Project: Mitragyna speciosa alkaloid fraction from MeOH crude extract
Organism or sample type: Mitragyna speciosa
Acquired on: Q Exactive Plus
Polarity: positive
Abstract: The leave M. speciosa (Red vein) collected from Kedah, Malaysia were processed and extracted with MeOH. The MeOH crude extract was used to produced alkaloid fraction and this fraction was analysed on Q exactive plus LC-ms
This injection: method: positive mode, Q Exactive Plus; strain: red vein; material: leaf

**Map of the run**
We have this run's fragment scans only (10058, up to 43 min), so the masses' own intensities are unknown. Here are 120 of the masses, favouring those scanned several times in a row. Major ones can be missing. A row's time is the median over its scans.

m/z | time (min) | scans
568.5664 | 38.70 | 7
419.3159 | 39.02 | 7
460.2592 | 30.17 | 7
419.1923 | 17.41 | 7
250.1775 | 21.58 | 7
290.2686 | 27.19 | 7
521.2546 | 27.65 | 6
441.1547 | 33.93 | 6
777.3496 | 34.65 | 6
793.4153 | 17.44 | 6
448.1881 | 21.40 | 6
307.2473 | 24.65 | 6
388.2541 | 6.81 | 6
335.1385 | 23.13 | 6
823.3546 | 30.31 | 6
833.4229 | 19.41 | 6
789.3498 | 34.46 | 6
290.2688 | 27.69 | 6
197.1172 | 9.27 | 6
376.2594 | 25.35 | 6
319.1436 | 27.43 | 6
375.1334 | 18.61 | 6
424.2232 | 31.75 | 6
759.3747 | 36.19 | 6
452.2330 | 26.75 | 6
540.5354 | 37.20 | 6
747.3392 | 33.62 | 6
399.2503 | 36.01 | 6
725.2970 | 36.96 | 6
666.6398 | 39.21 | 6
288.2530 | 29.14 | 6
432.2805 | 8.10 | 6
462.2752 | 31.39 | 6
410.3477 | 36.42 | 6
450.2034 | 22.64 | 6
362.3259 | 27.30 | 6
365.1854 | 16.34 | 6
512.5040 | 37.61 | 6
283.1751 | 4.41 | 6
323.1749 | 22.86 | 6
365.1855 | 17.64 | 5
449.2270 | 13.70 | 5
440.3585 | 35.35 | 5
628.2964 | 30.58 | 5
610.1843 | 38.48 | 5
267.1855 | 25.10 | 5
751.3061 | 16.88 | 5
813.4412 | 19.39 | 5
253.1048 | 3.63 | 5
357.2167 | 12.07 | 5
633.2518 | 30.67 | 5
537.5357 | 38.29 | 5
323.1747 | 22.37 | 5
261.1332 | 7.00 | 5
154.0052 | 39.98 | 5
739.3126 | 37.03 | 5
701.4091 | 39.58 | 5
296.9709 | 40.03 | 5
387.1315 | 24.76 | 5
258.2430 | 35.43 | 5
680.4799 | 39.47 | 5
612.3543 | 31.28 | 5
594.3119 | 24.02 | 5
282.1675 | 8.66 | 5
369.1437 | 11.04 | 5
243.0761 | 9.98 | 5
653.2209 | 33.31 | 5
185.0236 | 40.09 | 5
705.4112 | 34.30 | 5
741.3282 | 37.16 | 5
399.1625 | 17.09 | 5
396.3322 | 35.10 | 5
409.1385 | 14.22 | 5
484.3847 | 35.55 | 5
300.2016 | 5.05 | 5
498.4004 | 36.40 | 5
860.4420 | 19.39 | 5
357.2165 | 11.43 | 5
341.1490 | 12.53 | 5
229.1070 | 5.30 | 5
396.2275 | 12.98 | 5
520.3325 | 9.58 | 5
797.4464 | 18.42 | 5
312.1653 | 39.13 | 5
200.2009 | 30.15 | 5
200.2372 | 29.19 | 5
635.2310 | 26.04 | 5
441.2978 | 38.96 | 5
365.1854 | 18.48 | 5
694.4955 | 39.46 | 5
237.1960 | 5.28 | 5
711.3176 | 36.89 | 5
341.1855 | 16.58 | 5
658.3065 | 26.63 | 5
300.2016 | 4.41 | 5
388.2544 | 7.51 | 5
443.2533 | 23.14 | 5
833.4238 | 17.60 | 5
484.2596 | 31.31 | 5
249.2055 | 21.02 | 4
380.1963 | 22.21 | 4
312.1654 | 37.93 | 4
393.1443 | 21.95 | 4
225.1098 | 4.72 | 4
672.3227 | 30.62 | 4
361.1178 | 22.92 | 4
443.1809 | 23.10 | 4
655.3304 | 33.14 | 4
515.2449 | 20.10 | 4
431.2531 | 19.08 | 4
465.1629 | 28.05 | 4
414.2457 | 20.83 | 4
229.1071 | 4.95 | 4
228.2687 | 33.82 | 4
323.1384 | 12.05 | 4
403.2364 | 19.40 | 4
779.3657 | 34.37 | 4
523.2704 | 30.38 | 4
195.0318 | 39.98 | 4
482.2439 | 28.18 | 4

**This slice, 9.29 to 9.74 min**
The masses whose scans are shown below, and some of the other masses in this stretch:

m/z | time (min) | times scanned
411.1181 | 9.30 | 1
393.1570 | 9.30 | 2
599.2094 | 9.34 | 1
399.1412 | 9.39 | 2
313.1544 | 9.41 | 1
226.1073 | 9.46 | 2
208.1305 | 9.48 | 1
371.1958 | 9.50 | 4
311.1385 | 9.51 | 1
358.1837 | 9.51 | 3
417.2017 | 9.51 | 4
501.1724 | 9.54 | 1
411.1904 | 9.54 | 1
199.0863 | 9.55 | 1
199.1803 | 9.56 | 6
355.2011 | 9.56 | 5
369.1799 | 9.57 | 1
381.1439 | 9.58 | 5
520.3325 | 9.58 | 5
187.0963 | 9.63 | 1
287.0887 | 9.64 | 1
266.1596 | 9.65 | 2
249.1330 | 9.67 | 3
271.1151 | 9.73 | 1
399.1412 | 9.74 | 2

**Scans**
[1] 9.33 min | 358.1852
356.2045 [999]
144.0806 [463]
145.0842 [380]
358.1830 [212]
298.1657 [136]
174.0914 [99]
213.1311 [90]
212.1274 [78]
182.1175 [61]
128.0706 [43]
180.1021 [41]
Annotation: Precursor loses C2H4O2 to 298.1657. Small ions: 144.0806 C10H10N+.

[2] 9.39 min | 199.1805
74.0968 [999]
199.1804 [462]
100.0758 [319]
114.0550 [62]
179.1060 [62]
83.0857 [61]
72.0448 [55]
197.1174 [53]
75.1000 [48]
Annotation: Likely formula C11H22N2O ([M+H]+, ion C11H23N2O+). Estimated probability 0.93.
Possible structures for C11H22N2O [M+H]+ (probability):
  3-cyclohexyl-1,1-diethylurea, CCN(CC)C(=O)NC1CCCCC1 20%
  none of these 80%
Peak formulas, by exact mass:
  199.1804: C11H23N2O+ (precursor)
  100.0758: C5H10NO+ (C6H13N lost)
  83.0857: C6H11+ (C5H12N2O lost)
  74.0968: C4H12N+ (C7H11NO lost)
  72.0448: C3H6NO+ (C8H17N lost)

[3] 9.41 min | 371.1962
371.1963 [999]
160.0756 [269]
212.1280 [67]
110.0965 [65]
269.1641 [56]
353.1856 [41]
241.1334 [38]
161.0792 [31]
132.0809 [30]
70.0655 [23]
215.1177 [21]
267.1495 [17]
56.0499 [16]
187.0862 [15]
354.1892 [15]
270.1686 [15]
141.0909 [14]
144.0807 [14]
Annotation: Likely formula C21H26N2O4 ([M+H]+, ion C21H27N2O4+). Estimated probability 0.98.
Peak formulas, by exact mass:
  371.1963: C21H27N2O4+ (precursor)
  353.1856: C21H25N2O3+ (H2O lost)
  269.1641: C17H21N2O+ (C4H6O3 lost)
  267.1495: C17H19N2O+ (C4H8O3 lost)
  241.1334: C15H17N2O+ (C6H10O3 lost)
  215.1177: C13H15N2O+ (C8H12O3 lost)
  212.1280: C11H18NO3+ (C10H9NO lost)
  187.0862: C11H11N2O+ (C10H16O3 lost)
  160.0756: C10H10NO+
  144.0807: C10H10N+
  141.0909: C8H13O2+
  132.0809: C9H10N+
  110.0965: C7H12N+
  70.0655: C4H8N+
  56.0499: C3H6N+

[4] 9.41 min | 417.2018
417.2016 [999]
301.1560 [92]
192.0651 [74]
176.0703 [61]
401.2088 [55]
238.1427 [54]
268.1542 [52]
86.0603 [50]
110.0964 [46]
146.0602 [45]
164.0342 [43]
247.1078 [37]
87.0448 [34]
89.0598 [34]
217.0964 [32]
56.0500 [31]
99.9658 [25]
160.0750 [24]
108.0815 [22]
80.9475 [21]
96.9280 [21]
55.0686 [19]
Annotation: Ion formula probably C22H29N2O6+. Estimated probability 0.69.
Peak formulas, by exact mass:
  417.2016: C22H29N2O6+ (precursor)
  301.1560: C17H21N2O3+ (C5H8O3 lost)
  268.1542: C14H22NO4+ (C8H7NO2 lost)
  247.1078: C13H15N2O3+ (C9H14O3 lost)
  238.1427: C13H20NO3+ (C9H9NO3 lost)
  217.0964: C12H13N2O2+
  192.0651: C10H10NO3+
  176.0703: C10H10NO2+
  164.0342: C8H6NO3+
  160.0750: C10H10NO+
  146.0602: C9H8NO+
  110.0964: C7H12N+
  108.0815: C7H10N+
  87.0448: C4H7O2+
  86.0603: C4H8NO+
  56.0500: C3H6N+

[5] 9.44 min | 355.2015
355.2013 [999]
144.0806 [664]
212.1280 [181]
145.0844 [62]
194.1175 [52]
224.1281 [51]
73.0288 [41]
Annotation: Composition C21H27N2O3+; not identified further. Estimated probability 1.00.
Peak formulas, by exact mass:
  355.2013: C21H27N2O3+ (precursor)
  224.1281: C12H18NO3+ (C9H9N lost)
  212.1280: C11H18NO3+ (C10H9N lost)
  194.1175: C11H16NO2+ (C10H11NO lost)
  144.0806: C10H10N+
  73.0288: C3H5O2+

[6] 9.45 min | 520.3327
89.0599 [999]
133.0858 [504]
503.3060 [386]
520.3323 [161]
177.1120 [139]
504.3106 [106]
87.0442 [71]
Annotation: Level 2: undecaethylene glycol | C22H46O12 | [M+NH4]+ | OCCOCCOCCOCCOCCOCCOCCOCCOCCOCCOCCO.
Peak formulas, by exact mass:
  520.3323: C22H50NO12+ (precursor)
  503.3060: C22H47O12+ (NH3 lost)
  177.1120: C8H17O4+
  133.0858: C6H13O3+
  89.0599: C4H9O2+
  87.0442: C4H7O2+

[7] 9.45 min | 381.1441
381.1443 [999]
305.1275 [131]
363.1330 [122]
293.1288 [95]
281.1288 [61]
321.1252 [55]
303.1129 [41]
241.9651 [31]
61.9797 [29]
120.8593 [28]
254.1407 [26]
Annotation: Ion formula probably C21H21N2O5+. Estimated probability 0.69.
Peak formulas, by exact mass:
  381.1443: C21H21N2O5+ (precursor)
  363.1330: C21H19N2O4+ (H2O lost)
  321.1252: C19H17N2O3+ (C2H4O2 lost)
  305.1275: C19H17N2O2+ (C2H4O3 lost)
  303.1129: C19H15N2O2+ (C2H6O3 lost)
  293.1288: C18H17N2O2+ (C3H4O3 lost)
  281.1288: C17H17N2O2+ (C4H4O3 lost)
  254.1407: C16H18N2O+•

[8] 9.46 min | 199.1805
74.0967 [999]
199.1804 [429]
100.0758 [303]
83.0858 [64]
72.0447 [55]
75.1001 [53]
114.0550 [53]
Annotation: Likely formula C11H22N2O ([M+H]+, ion C11H23N2O+). Estimated probability 0.94.
Possible structures for C11H22N2O [M+H]+ (probability):
  3-cyclohexyl-1,1-diethylurea, CCN(CC)C(=O)NC1CCCCC1 20%
  none of these 80%
Peak formulas, by exact mass:
  199.1804: C11H23N2O+ (precursor)
  100.0758: C5H10NO+ (C6H13N lost)
  83.0858: C6H11+ (C5H12N2O lost)
  74.0967: C4H12N+ (C7H11NO lost)
  72.0447: C3H6NO+ (C8H17N lost)

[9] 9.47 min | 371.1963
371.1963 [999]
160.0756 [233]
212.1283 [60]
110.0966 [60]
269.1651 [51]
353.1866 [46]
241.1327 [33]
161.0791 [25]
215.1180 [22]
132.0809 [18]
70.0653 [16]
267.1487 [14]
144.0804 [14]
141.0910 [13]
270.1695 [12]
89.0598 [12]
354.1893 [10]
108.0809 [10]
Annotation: Likely formula C21H26N2O4 ([M+H]+, ion C21H27N2O4+). Estimated probability 0.97.
Peak formulas, by exact mass:
  371.1963: C21H27N2O4+ (precursor)
  353.1866: C21H25N2O3+ (H2O lost)
  269.1651: C17H21N2O+ (C4H6O3 lost)
  267.1487: C17H19N2O+ (C4H8O3 lost)
  241.1327: C15H17N2O+ (C6H10O3 lost)
  215.1180: C13H15N2O+ (C8H12O3 lost)
  212.1283: C11H18NO3+ (C10H9NO lost)
  160.0756: C10H10NO+
  144.0804: C10H10N+
  141.0910: C8H13O2+
  132.0809: C9H10N+
  110.0966: C7H12N+
  108.0809: C7H10N+
  70.0653: C4H8N+

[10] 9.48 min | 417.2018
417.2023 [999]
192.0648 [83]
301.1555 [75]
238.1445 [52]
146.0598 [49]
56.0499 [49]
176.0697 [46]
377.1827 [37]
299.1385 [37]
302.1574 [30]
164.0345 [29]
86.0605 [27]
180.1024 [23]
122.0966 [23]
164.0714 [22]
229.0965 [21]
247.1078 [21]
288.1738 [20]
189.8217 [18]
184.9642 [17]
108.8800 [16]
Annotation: Ion formula probably C22H29N2O6+. Estimated probability 0.68.
Peak formulas, by exact mass:
  417.2023: C22H29N2O6+ (precursor)
  377.1827: C20H27NO6+•
  301.1555: C17H21N2O3+ (C5H8O3 lost)
  299.1385: C17H19N2O3+ (C5H10O3 lost)
  288.1738: C21H22N+
  247.1078: C13H15N2O3+ (C9H14O3 lost)
  238.1445: C13H20NO3+ (C9H9NO3 lost)
  229.0965: C13H13N2O2+ (C9H16O4 lost)
  192.0648: C10H10NO3+
  180.1024: C10H14NO2+
  176.0697: C10H10NO2+
  164.0714: C9H10NO2+
  164.0345: C8H6NO3+
  146.0598: C9H8NO+
  122.0966: C8H12N+
  86.0605: C4H8NO+
  56.0499: C3H6N+

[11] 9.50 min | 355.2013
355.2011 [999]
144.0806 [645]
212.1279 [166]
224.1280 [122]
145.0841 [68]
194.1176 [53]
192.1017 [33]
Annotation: Composition C21H27N2O3+; not identified further. Estimated probability 1.00.
Peak formulas, by exact mass:
  355.2011: C21H27N2O3+ (precursor)
  224.1280: C12H18NO3+ (C9H9N lost)
  212.1279: C11H18NO3+ (C10H9N lost)
  194.1176: C11H16NO2+ (C10H11NO lost)
  192.1017: C11H14NO2+ (C10H13NO lost)
  144.0806: C10H10N+

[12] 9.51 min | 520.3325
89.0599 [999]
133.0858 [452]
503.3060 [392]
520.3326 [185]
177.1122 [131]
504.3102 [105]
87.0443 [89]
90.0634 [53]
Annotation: [M+NH4]+, C22H46O12, OCCOCCOCCOCCOCCOCCOCCOCCOCCOCCOCCO, undecaethylene glycol [level 2].
Peak formulas, by exact mass:
  520.3326: C22H50NO12+ (precursor)
  503.3060: C22H47O12+ (NH3 lost)
  177.1122: C8H17O4+
  133.0858: C6H13O3+
  89.0599: C4H9O2+
  87.0443: C4H7O2+

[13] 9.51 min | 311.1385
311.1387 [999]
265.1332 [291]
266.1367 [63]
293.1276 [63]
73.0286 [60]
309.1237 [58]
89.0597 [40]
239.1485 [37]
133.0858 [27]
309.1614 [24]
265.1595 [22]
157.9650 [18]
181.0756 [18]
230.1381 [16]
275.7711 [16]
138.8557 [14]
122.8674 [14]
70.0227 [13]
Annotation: Ion formula probably C18H19N2O3+. Estimated probability 0.89.
Peak formulas, by exact mass:
  311.1387: C18H19N2O3+ (precursor)
  293.1276: C18H17N2O2+ (H2O lost)
  265.1332: C17H17N2O+ (CH2O2 lost)
  181.0756: C12H9N2+ (C6H10O3 lost)
  73.0286: C3H5O2+

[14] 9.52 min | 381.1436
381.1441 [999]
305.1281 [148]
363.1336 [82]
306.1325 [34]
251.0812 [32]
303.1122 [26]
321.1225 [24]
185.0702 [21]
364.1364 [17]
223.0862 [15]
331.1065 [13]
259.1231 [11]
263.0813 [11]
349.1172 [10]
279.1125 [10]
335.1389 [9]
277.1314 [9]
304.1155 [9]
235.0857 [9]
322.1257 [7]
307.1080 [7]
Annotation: Composition C21H21N2O5+; not identified further. Estimated probability 0.98.
Peak formulas, by exact mass:
  381.1441: C21H21N2O5+ (precursor)
  363.1336: C21H19N2O4+ (H2O lost)
  349.1172: C20H17N2O4+ (CH4O lost)
  335.1389: C20H19N2O3+ (CH2O2 lost)
  331.1065: C20H15N2O3+
  321.1225: C19H17N2O3+ (C2H4O2 lost)
  307.1080: C18H15N2O3+ (C3H6O2 lost)
  305.1281: C19H17N2O2+ (C2H4O3 lost)
  303.1122: C19H15N2O2+ (C2H6O3 lost)
  279.1125: C17H15N2O2+ (C4H6O3 lost)
  263.0813: C16H11N2O2+ (C5H10O3 lost)
  259.1231: C18H15N2+ (C3H6O5 lost)
  251.0812: C15H11N2O2+ (C6H10O3 lost)
  235.0857: C15H11N2O+ (C6H10O4 lost)
  223.0862: C14H11N2O+ (C7H10O4 lost)
  185.0702: C11H9N2O+ (C10H12O4 lost)

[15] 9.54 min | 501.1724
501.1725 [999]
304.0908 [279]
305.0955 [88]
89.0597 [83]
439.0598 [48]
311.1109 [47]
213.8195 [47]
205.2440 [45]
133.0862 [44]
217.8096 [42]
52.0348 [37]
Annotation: Small ions: 133.0862 C6H13O3+, 89.0597 C4H9O2+. Formula candidates: C24H30NaO10+ 0.12.

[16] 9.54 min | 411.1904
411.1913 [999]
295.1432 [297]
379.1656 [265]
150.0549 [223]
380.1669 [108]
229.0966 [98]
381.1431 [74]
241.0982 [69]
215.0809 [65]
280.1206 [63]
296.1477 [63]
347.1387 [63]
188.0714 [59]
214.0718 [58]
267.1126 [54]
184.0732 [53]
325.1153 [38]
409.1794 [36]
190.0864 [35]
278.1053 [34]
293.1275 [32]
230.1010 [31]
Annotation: Likely formula C23H26N2O5 ([M+H]+, ion C23H27N2O5+). Estimated probability 0.89.
Peak formulas, by exact mass:
  411.1913: C23H27N2O5+ (precursor)
  381.1431: C21H21N2O5+ (C2H6 lost)
  379.1656: C22H23N2O4+ (CH4O lost)
  347.1387: C21H19N2O3+
  295.1432: C18H19N2O2+ (C5H8O3 lost)
  293.1275: C18H17N2O2+ (C5H10O3 lost)
  280.1206: C17H16N2O2+•
  278.1053: C17H14N2O2+•
  267.1126: C16H15N2O2+ (C7H12O3 lost)
  241.0982: C14H13N2O2+ (C9H14O3 lost)
  229.0966: C13H13N2O2+ (C10H14O3 lost)
  215.0809: C12H11N2O2+ (C11H16O3 lost)
  214.0718: C9H12NO5+ (C14H15N lost)
  190.0864: C11H12NO2+
  188.0714: C11H10NO2+
  150.0549: C8H8NO2+

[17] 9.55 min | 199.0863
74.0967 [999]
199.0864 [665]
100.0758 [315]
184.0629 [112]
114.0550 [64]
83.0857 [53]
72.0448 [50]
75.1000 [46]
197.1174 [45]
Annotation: Small ions: 83.0857 C6H11+, 74.0967 C4H12N+, 72.0448 C3H6NO+.

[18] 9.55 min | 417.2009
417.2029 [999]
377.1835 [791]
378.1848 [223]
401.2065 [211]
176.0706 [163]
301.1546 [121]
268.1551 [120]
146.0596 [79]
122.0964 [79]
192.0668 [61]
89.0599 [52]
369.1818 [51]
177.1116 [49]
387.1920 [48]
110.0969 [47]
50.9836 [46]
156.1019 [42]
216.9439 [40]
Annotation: Ion formula probably C22H29N2O6+. A better scan would help confirm this. Estimated probability 0.76.
Peak formulas, by exact mass:
  417.2029: C22H29N2O6+ (precursor)
  387.1920: C21H27N2O5+ (CH2O lost)
  377.1835: C20H27NO6+•
  369.1818: C21H25N2O4+ (CH4O2 lost)
  301.1546: C17H21N2O3+ (C5H8O3 lost)
  268.1551: C14H22NO4+ (C8H7NO2 lost)
  176.0706: C10H10NO2+
  156.1019: C8H14NO2+
  146.0596: C9H8NO+
  122.0964: C8H12N+
  110.0969: C7H12N+

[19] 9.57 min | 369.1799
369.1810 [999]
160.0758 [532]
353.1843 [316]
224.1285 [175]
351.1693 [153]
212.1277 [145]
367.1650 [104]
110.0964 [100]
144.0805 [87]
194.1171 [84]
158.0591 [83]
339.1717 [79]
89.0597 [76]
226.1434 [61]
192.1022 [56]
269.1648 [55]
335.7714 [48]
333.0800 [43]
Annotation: Likely formula C21H24N2O4 ([M+H]+, ion C21H25N2O4+). Estimated probability 0.91.
Possible structures for C21H24N2O4 [M+H]+ (probability):
  C=CC1CN2CCC3(O)C(=Nc4ccccc43)C2CC1C(=CO)C(=O)OC (in silico) 7%
  COC(=O)C1=COC(C)C2CN3CCC4(O)C(=Nc5ccccc54)C3CC12 6%
  Mitraphylline, COC(=O)C1=COC(C)C2CN3CCC4(C(=O)Nc5ccccc54)C3CC12 4%
  C=CC1CN2CCC3(O)C(=Nc4ccccc43)C2CC1C(=COC)C(=O)O (in silico) 4%
  none of these 79%
Peak formulas, by exact mass:
  369.1810: C21H25N2O4+ (precursor)
  351.1693: C21H23N2O3+ (H2O lost)
  339.1717: C20H23N2O3+ (CH2O lost)
  269.1648: C17H21N2O+ (C4H4O3 lost)
  226.1434: C12H20NO3+ (C9H5NO lost)
  224.1285: C12H18NO3+ (C9H7NO lost)
  212.1277: C11H18NO3+ (C10H7NO lost)
  194.1171: C11H16NO2+ (C10H9NO2 lost)
  192.1022: C11H14NO2+ (C10H11NO2 lost)
  160.0758: C10H10NO+
  144.0805: C10H10N+
  110.0964: C7H12N+

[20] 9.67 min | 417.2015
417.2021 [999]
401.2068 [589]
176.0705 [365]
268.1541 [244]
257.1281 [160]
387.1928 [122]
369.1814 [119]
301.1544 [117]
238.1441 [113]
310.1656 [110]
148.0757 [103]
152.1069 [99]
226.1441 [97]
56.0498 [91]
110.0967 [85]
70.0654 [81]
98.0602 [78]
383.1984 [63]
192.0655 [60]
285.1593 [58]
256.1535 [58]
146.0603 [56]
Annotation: Likely formula C22H28N2O6 ([M+H]+, ion C22H29N2O6+). Estimated probability 0.71.
Peak formulas, by exact mass:
  417.2021: C22H29N2O6+ (precursor)
  387.1928: C21H27N2O5+ (CH2O lost)
  369.1814: C21H25N2O4+ (CH4O2 lost)
  310.1656: C16H24NO5+ (C6H5NO lost)
  301.1544: C17H21N2O3+ (C5H8O3 lost)
  285.1593: C17H21N2O2+ (C5H8O4 lost)
  268.1541: C14H22NO4+ (C8H7NO2 lost)
  257.1281: C15H17N2O2+ (C7H12O4 lost)
  256.1535: C13H22NO4+ (C9H7NO2 lost)
  238.1441: C13H20NO3+ (C9H9NO3 lost)
  226.1441: C12H20NO3+ (C10H9NO3 lost)
  192.0655: C10H10NO3+
  176.0705: C10H10NO2+
  152.1069: C9H14NO+
  148.0757: C9H10NO+
  146.0603: C9H8NO+
  110.0967: C7H12N+
  98.0602: C5H8NO+
  70.0654: C4H8N+
  56.0498: C3H6N+

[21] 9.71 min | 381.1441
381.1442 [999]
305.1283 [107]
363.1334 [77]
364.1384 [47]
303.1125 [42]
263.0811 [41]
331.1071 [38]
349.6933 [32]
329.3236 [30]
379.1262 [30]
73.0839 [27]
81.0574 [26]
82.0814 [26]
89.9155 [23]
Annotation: Ion formula probably C21H21N2O5+. Estimated probability 0.84.
Peak formulas, by exact mass:
  381.1442: C21H21N2O5+ (precursor)
  363.1334: C21H19N2O4+ (H2O lost)
  331.1071: C20H15N2O3+
  305.1283: C19H17N2O2+ (C2H4O3 lost)
  303.1125: C19H15N2O2+ (C2H6O3 lost)
  263.0811: C16H11N2O2+ (C5H10O3 lost)

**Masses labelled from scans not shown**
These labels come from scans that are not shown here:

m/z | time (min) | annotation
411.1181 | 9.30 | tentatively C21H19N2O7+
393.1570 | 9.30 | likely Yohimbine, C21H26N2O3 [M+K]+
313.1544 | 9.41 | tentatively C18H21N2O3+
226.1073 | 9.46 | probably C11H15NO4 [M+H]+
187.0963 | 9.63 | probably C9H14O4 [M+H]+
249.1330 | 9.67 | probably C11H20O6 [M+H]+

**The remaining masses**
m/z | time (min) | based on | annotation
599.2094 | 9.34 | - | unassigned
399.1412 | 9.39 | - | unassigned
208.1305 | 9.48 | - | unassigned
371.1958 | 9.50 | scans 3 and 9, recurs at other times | probably C21H26N2O4 [M+H]+ (perhaps background, or a peak's tail)
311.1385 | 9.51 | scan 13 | tentatively C18H19N2O3+
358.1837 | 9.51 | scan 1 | unassigned
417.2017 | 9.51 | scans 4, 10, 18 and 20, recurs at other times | probably C22H28N2O6 [M+H]+ (perhaps background, or a peak's tail)
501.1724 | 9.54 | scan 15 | unassigned
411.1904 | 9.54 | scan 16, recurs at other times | probably C23H26N2O5 [M+H]+ (perhaps background, or a peak's tail)
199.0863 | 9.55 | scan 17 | unassigned
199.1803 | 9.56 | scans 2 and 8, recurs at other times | probably C11H22N2O [M+H]+ (perhaps background, or a peak's tail)
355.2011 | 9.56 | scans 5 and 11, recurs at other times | C21H27N2O3+ (perhaps background, or a peak's tail)
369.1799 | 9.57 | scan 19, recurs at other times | probably C21H24N2O4 [M+H]+ (perhaps background, or a peak's tail)
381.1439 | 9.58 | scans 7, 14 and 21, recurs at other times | tentatively C21H21N2O5+ (perhaps background, or a peak's tail)
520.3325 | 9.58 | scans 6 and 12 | putatively undecaethylene glycol, C22H46O12 [M+NH4]+, usually a lab contaminant
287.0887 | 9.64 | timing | probably [M+K]+ of the molecule that gives 249.1330 (C11H20O6)
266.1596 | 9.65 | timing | probably [M+NH4]+ of the molecule that gives 249.1330 (C11H20O6)
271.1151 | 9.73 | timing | probably [M+Na]+ of the molecule that gives 249.1330 (C11H20O6)
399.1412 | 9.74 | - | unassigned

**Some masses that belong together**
- At 9.67 min, 4 masses probably come from one molecule, C11H20O6: 249.1330 [M+H]+, 271.1151 [M+Na]+, 266.1596 [M+NH4]+ and 287.0887 [M+K]+.